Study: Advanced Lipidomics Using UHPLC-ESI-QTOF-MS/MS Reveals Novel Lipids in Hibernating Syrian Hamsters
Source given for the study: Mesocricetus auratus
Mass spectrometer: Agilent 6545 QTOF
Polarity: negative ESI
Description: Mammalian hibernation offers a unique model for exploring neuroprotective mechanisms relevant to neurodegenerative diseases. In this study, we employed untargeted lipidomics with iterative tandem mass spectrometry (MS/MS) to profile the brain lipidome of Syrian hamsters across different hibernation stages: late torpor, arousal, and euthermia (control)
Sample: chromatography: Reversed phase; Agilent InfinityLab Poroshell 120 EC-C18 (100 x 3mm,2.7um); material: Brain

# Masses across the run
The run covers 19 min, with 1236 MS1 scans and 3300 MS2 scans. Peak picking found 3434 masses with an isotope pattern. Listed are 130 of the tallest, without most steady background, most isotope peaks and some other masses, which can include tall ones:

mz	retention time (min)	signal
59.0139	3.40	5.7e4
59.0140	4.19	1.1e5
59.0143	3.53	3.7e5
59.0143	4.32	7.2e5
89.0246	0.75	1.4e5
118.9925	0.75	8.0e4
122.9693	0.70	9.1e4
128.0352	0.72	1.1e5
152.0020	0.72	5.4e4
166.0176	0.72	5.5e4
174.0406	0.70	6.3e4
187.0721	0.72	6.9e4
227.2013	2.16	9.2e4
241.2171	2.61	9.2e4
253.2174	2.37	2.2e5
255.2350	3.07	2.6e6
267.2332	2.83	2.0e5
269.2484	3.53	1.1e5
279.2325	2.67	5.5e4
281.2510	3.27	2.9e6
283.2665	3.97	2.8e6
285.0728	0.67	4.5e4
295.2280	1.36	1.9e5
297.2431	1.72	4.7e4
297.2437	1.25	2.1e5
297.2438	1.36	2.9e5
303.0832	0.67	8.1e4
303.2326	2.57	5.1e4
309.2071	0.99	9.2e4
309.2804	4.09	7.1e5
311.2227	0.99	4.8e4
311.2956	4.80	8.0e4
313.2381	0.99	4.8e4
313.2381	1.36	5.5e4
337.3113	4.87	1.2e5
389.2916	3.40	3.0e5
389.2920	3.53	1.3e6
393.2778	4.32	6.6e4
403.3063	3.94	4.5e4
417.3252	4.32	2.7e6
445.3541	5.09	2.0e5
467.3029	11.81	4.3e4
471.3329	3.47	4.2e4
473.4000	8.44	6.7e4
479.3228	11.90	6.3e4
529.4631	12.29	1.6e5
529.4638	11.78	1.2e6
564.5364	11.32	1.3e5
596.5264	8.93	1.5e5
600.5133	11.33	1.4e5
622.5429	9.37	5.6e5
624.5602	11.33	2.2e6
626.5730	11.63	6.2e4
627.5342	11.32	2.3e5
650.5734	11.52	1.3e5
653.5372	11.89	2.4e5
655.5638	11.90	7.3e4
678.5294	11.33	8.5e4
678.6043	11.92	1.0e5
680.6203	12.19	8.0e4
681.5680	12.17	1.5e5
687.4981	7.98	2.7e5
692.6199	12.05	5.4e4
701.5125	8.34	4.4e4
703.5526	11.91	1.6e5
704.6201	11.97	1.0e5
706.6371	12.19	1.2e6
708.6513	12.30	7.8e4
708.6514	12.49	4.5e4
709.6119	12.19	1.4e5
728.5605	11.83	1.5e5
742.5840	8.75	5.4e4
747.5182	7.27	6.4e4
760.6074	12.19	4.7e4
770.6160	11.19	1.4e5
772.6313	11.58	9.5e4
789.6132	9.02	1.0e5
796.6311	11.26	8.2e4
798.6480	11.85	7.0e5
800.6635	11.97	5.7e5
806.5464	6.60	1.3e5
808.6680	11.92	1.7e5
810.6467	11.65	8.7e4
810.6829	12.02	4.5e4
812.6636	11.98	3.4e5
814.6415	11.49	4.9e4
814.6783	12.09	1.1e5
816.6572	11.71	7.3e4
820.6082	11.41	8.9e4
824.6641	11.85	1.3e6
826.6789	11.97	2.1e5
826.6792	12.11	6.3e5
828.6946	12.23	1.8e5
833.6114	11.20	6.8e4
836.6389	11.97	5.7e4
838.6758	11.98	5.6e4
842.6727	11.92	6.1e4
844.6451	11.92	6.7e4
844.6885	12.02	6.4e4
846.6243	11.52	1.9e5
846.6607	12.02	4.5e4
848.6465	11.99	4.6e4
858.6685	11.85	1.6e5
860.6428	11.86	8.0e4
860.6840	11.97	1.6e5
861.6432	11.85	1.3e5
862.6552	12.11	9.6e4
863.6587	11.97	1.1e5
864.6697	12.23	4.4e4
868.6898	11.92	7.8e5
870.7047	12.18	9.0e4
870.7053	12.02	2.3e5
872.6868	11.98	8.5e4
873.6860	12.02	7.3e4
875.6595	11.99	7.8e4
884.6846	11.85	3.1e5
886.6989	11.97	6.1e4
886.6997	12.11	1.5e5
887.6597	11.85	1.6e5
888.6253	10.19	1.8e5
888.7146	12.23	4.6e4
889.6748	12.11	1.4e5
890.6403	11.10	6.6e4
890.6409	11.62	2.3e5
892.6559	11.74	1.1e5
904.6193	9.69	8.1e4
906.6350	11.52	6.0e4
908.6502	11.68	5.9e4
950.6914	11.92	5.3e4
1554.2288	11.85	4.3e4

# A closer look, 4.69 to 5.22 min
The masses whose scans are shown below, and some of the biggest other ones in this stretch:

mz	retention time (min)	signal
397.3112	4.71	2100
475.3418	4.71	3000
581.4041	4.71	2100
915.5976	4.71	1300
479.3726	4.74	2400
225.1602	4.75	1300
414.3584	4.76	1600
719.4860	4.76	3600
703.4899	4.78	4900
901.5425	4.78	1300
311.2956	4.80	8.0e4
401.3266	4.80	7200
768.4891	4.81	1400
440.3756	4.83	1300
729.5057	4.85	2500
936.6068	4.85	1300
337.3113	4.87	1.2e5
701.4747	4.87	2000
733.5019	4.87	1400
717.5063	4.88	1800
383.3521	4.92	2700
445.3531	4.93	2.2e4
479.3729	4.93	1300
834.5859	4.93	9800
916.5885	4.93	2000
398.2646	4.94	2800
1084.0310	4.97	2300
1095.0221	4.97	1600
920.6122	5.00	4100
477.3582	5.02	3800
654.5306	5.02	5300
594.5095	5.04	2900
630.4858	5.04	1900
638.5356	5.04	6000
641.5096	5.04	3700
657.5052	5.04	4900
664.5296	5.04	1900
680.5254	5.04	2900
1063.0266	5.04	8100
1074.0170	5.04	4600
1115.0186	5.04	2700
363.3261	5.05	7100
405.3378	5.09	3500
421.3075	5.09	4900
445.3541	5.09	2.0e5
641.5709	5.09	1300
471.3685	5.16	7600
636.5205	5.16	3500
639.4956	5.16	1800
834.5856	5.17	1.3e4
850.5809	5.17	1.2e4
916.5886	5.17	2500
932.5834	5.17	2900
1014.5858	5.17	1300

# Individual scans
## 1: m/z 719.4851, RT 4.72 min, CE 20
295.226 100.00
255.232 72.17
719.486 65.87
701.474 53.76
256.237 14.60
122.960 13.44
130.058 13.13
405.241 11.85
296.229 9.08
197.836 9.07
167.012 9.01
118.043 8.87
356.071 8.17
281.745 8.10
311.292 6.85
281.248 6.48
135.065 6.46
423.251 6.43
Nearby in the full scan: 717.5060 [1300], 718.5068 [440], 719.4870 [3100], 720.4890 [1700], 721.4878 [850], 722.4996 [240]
Best ion formula, uncertain: C38H72O10P-. Likely class: Glycerophospholipids.
Peak formulas, by exact mass: 135.065: C5H11O4-; 255.232: C16H31O2-; 281.248: C18H33O2-; 295.226: C18H31O3-; 405.241: C20H38O6P-; 423.251: C20H40O7P-; 701.474: C38H70O9P- loss of H2O; 719.486: C38H72O10P- (precursor)

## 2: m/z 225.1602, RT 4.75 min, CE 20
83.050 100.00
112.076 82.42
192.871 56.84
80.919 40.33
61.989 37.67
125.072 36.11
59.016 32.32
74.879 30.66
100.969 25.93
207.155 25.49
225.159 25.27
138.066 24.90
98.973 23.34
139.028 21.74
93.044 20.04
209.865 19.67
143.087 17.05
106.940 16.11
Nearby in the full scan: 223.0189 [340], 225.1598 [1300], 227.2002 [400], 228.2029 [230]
Best ion formula, uncertain: C12H21N2O2-. Much of the strong signal is not assigned to this ion.

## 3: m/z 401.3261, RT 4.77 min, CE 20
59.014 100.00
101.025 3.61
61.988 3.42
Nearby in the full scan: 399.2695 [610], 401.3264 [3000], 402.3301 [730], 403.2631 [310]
Best ion formula, uncertain: C23H45O5-.
Peak formulas, by exact mass: 59.014: C2H3O2-

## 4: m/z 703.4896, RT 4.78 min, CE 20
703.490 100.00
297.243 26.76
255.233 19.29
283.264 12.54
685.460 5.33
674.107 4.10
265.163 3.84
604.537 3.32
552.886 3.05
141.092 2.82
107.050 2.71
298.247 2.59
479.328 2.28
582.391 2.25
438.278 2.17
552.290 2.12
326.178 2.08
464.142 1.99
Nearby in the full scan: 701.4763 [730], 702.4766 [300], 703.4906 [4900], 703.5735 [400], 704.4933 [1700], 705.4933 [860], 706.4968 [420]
Best ion formula, uncertain: C38H72O9P-. This scan alone may not settle the call.
Peak formulas, by exact mass: 107.050: C7H7O-; 141.092: C8H13O2-; 255.233: C16H31O2-; 283.264: C18H35O2-; 297.243: C18H33O3-; 703.490: C38H72O9P- (precursor)

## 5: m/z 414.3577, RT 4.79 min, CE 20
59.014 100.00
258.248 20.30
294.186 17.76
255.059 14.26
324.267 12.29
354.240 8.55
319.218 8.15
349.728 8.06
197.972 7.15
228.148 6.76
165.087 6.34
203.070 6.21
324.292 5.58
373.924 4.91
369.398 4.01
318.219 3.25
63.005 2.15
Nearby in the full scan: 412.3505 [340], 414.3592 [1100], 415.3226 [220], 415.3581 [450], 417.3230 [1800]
Best ion formula, uncertain: C24H48NO4-.
Peak formulas, by exact mass: 59.014: C2H3O2-

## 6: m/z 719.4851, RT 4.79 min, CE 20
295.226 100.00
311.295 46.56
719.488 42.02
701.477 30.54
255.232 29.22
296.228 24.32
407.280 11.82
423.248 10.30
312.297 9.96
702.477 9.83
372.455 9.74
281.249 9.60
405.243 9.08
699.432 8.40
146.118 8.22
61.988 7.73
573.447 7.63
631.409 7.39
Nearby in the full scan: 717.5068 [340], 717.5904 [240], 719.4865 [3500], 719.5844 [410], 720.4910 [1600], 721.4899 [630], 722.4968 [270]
Best ion formula, uncertain: C38H72O10P-. This scan alone may not settle the call.
Peak formulas, by exact mass: 255.232: C16H31O2-; 281.249: C18H33O2-; 295.226: C18H31O3-; 311.295: C20H39O2-; 407.280: C24H39O5-; 701.477: C38H70O9P- loss of H2O; 719.488: C38H72O10P- (precursor)

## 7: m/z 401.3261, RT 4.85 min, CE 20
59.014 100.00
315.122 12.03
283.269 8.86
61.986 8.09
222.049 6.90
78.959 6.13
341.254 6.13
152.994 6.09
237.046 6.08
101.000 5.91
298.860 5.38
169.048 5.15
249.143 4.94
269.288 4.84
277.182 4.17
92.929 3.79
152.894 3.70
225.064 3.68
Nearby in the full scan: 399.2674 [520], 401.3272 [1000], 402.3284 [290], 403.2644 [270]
Best ion formula, uncertain: C23H45O5-.
Peak formulas, by exact mass: 59.014: C2H3O2-

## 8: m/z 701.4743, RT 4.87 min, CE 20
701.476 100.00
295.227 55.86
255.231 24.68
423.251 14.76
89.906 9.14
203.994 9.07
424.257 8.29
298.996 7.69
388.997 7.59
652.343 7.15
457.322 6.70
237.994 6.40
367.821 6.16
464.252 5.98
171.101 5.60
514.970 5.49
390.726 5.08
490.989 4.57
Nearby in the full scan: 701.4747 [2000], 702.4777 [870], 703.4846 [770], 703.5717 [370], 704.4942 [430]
C38H70O9P-; most likely C38H71O9P as [M-H]-. No structure assigned.

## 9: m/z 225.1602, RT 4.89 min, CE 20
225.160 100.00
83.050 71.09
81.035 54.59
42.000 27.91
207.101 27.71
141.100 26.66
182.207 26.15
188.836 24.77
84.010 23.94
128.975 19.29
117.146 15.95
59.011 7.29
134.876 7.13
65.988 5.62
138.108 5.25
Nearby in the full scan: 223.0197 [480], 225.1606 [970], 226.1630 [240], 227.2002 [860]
C12H21N2O2-; most likely C12H22N2O2 as [M-H]-. No structure assigned.

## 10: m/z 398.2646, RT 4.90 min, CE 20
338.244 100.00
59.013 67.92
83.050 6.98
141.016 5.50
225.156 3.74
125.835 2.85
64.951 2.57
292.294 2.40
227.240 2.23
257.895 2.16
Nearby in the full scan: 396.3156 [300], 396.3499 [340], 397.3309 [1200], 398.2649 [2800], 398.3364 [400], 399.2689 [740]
Best ion formula, uncertain: C20H36N3O5-. This scan alone may not settle the call.
Peak formulas, by exact mass: 59.013: C2H3O2-; 83.050: C5H7O-; 338.244: C18H32N3O3- loss of C2H4O2

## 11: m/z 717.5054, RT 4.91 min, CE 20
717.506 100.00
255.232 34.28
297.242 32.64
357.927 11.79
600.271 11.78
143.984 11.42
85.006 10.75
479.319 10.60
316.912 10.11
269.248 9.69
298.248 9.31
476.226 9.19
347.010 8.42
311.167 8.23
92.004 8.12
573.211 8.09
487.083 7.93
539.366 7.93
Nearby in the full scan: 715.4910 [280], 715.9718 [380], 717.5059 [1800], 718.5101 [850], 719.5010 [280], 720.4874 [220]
Best ion formula, uncertain: C39H74O9P-.

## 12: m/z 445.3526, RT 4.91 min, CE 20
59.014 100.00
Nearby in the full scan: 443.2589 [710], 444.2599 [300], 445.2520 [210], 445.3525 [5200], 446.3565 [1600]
Best ion formula, uncertain: C25H49O6-.
Peak formulas, by exact mass: 59.014: C2H3O2-

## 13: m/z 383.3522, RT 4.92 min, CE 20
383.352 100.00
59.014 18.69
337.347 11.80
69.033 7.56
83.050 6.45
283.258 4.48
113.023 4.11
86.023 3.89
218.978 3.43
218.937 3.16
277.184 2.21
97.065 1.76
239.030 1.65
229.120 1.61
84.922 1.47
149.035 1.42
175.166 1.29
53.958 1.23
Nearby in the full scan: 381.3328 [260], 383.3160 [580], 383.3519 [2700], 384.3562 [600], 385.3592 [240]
Ion formula C24H47O3-; adduct and structure open.
Peak formulas, by exact mass: 59.014: C2H3O2-; 83.050: C5H7O-; 337.347: C23H45O- loss of CH2O2; 383.352: C24H47O3- (precursor)

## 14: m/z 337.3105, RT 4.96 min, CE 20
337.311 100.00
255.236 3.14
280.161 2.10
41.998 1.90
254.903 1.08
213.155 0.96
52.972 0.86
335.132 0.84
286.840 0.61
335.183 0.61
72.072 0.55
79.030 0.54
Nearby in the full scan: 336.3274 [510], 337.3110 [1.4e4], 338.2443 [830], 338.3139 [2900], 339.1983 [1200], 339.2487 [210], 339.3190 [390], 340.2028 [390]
Best ion formula, uncertain: C22H41O2-.

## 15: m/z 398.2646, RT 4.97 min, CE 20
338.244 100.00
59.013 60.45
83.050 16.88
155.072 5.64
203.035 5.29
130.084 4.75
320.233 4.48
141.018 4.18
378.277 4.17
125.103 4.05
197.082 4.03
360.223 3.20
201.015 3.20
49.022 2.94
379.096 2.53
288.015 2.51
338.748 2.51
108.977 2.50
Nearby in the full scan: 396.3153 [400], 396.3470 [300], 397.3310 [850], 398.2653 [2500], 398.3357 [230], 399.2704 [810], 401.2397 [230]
Best ion formula, uncertain: C20H36N3O5-. This scan alone may not settle the call.
Peak formulas, by exact mass: 59.013: C2H3O2-; 83.050: C5H7O-; 197.082: C10H13O4-; 203.035: C11H7O4-; 320.233: C18H30N3O2- loss of C2H6O3; 338.244: C18H32N3O3- loss of C2H4O2

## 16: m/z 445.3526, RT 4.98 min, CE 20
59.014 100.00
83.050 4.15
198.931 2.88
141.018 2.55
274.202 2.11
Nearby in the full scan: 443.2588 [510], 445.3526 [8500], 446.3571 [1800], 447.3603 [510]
Best ion formula, uncertain: C25H49O6-. This scan alone may not settle the call.
Peak formulas, by exact mass: 59.014: C2H3O2-; 83.050: C5H7O-

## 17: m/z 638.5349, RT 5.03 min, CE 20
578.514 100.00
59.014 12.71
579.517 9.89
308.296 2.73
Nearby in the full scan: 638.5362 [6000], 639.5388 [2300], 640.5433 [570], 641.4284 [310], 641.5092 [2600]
[M+CH3COO]- of Cer 36:2;O3, C36H69NO4.
Peak formulas, by exact mass: 59.014: C2H3O2-; 578.514: C36H68NO4- loss of C2H4O2

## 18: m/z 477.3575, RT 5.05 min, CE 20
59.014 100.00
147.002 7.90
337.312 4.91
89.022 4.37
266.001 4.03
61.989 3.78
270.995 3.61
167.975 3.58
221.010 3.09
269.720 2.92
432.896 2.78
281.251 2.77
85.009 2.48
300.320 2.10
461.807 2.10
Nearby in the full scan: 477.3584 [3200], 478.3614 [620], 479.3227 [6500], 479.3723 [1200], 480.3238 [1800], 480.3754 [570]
Best ion formula, uncertain: C29H49O5-.
Peak formulas, by exact mass: 59.014: C2H3O2-; 337.312: C22H41O2-

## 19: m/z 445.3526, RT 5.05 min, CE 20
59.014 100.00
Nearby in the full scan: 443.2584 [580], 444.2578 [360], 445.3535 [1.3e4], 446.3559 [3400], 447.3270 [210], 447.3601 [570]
Best ion formula, uncertain: C25H49O6-. This scan alone may not settle the call.
Peak formulas, by exact mass: 59.014: C2H3O2-

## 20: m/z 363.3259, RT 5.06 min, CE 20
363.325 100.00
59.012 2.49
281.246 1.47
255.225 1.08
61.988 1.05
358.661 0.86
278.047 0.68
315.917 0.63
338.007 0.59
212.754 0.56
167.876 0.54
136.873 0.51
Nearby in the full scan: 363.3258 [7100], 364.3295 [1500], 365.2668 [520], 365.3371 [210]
Best ion formula, uncertain: C24H43O2-.

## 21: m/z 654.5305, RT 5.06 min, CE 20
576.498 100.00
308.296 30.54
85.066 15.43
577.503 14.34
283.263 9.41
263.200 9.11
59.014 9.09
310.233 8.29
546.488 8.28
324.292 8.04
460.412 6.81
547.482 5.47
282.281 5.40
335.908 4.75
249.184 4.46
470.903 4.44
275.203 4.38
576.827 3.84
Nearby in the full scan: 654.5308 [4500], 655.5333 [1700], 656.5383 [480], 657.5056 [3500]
Best ion formula, uncertain: C38H72NO7-.
Peak formulas, by exact mass: 59.014: C2H3O2-; 85.066: C5H9O-; 263.200: C17H27O2-; 283.263: C18H35O2-; 308.296: C20H38NO-; 546.488: C35H64NO3-; 576.498: C36H66NO4- loss of C2H6O3

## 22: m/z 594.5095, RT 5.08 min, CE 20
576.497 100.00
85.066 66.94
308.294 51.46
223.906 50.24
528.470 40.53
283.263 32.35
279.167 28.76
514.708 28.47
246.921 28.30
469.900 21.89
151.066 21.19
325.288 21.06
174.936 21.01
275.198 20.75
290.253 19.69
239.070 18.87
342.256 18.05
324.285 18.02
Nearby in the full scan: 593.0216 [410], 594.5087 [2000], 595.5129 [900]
Appears at about the same time as scan 21, and together they fit one molecule, C36H69NO5, as [M+CH3COO]- there and [M-H]- here. The ion is then C36H68NO5-.

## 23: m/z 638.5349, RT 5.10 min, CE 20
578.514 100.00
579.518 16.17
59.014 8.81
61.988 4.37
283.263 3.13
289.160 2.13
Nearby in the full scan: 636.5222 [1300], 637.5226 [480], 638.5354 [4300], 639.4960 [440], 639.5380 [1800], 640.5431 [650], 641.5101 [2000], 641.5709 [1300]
Likely the lipid Cer 36:2;O3 (C36H69NO4, [M+CH3COO]-).
Peak formulas, by exact mass: 59.014: C2H3O2-; 578.514: C36H68NO4- loss of C2H4O2

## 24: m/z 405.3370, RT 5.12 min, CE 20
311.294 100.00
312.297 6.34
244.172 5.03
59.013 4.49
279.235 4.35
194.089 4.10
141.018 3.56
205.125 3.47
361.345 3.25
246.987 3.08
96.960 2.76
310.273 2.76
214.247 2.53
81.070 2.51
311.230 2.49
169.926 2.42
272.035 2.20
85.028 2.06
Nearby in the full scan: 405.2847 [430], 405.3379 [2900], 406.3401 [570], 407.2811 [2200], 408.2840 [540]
Best ion formula, uncertain: C26H45O3-.
Peak formulas, by exact mass: 59.013: C2H3O2-; 311.294: C20H39O2- loss of C6H6O

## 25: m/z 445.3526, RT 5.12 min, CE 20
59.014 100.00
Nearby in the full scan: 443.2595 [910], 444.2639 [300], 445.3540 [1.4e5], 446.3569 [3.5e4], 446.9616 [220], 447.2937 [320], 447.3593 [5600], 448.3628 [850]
Best ion formula, uncertain: C25H49O6-.
Peak formulas, by exact mass: 59.014: C2H3O2-

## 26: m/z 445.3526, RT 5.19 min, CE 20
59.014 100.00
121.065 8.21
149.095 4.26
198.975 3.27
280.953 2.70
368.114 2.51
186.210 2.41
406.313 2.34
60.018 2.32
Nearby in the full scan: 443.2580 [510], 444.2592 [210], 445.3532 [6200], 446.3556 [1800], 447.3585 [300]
Best ion formula, uncertain: C25H49O6-. This scan alone may not settle the call.
Peak formulas, by exact mass: 59.014: C2H3O2-

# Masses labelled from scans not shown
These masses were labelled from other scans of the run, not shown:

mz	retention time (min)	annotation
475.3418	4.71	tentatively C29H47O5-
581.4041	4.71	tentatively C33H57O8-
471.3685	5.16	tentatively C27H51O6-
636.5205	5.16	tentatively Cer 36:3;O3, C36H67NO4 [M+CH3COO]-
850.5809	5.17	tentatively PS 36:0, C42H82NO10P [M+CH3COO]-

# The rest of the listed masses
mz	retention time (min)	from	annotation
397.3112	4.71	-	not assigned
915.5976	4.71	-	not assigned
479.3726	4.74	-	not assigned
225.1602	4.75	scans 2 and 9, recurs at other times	probably C12H22N2O2 [M-H]- (perhaps background, or a peak's tail)
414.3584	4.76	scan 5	tentatively C24H48NO4-
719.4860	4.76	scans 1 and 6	tentatively C38H72O10P-
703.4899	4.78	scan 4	tentatively C38H72O9P-
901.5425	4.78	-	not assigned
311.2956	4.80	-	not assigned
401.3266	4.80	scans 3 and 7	tentatively C23H45O5-
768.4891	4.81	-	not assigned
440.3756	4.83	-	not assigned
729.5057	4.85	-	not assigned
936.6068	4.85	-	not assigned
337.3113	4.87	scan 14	tentatively C22H41O2-
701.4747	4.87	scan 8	probably C38H71O9P [M-H]-
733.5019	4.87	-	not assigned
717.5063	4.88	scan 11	tentatively C39H74O9P-
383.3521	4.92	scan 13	C24H47O3-
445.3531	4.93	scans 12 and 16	tentatively C25H49O6-
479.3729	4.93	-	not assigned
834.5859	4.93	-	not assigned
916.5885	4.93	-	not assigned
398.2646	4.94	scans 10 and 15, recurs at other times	tentatively C20H36N3O5- (perhaps background, or a peak's tail)
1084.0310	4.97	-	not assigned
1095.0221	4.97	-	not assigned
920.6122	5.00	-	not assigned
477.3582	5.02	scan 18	tentatively C29H49O5-
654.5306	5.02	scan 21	tentatively C38H72NO7-, which with 594.5095, 630.4858 and 657.5052 fits [M+CH3COO]- of C36H69NO5
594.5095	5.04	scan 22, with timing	probably [M-H]- of the molecule that gives 654.5306 (tentatively C36H69NO5)
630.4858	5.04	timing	probably [M+Cl]- of the molecule that gives 654.5306 (tentatively C36H69NO5)
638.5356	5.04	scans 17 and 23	Cer 36:2;O3, C36H69NO4 [M+CH3COO]-
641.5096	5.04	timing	probably [M+NO3]- of the molecule that gives 638.5356 (Cer 36:2;O3)
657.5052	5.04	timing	probably [M+NO3]- of the molecule that gives 654.5306 (tentatively C36H69NO5)
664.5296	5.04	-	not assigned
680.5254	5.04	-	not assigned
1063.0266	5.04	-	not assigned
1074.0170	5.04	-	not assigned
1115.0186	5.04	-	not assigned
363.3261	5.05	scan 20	tentatively C24H43O2-
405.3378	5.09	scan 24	tentatively C26H45O3-
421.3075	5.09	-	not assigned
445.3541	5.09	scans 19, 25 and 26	tentatively C25H49O6-
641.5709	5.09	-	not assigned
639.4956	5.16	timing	probably [M+NO3]- of the molecule that gives 636.5205 (tentatively Cer 36:3;O3)
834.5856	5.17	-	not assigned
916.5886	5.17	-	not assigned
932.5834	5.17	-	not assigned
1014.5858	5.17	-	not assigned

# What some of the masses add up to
- At 5.02 min, 4 masses probably come from one molecule, C36H69NO5: 654.5306 [M+CH3COO]-, 594.5095 [M-H]-, 630.4858 [M+Cl]- and 657.5052 [M+NO3]-.
- At 5.04 min, 2 masses probably come from one molecule, Cer 36:2;O3 (C36H69NO4): 638.5356 [M+CH3COO]- and 641.5096 [M+NO3]-.
- At 5.16 min, 2 masses probably come from one molecule, tentatively Cer 36:3;O3 (C36H67NO4): 636.5205 [M+CH3COO]- and 639.4956 [M+NO3]-.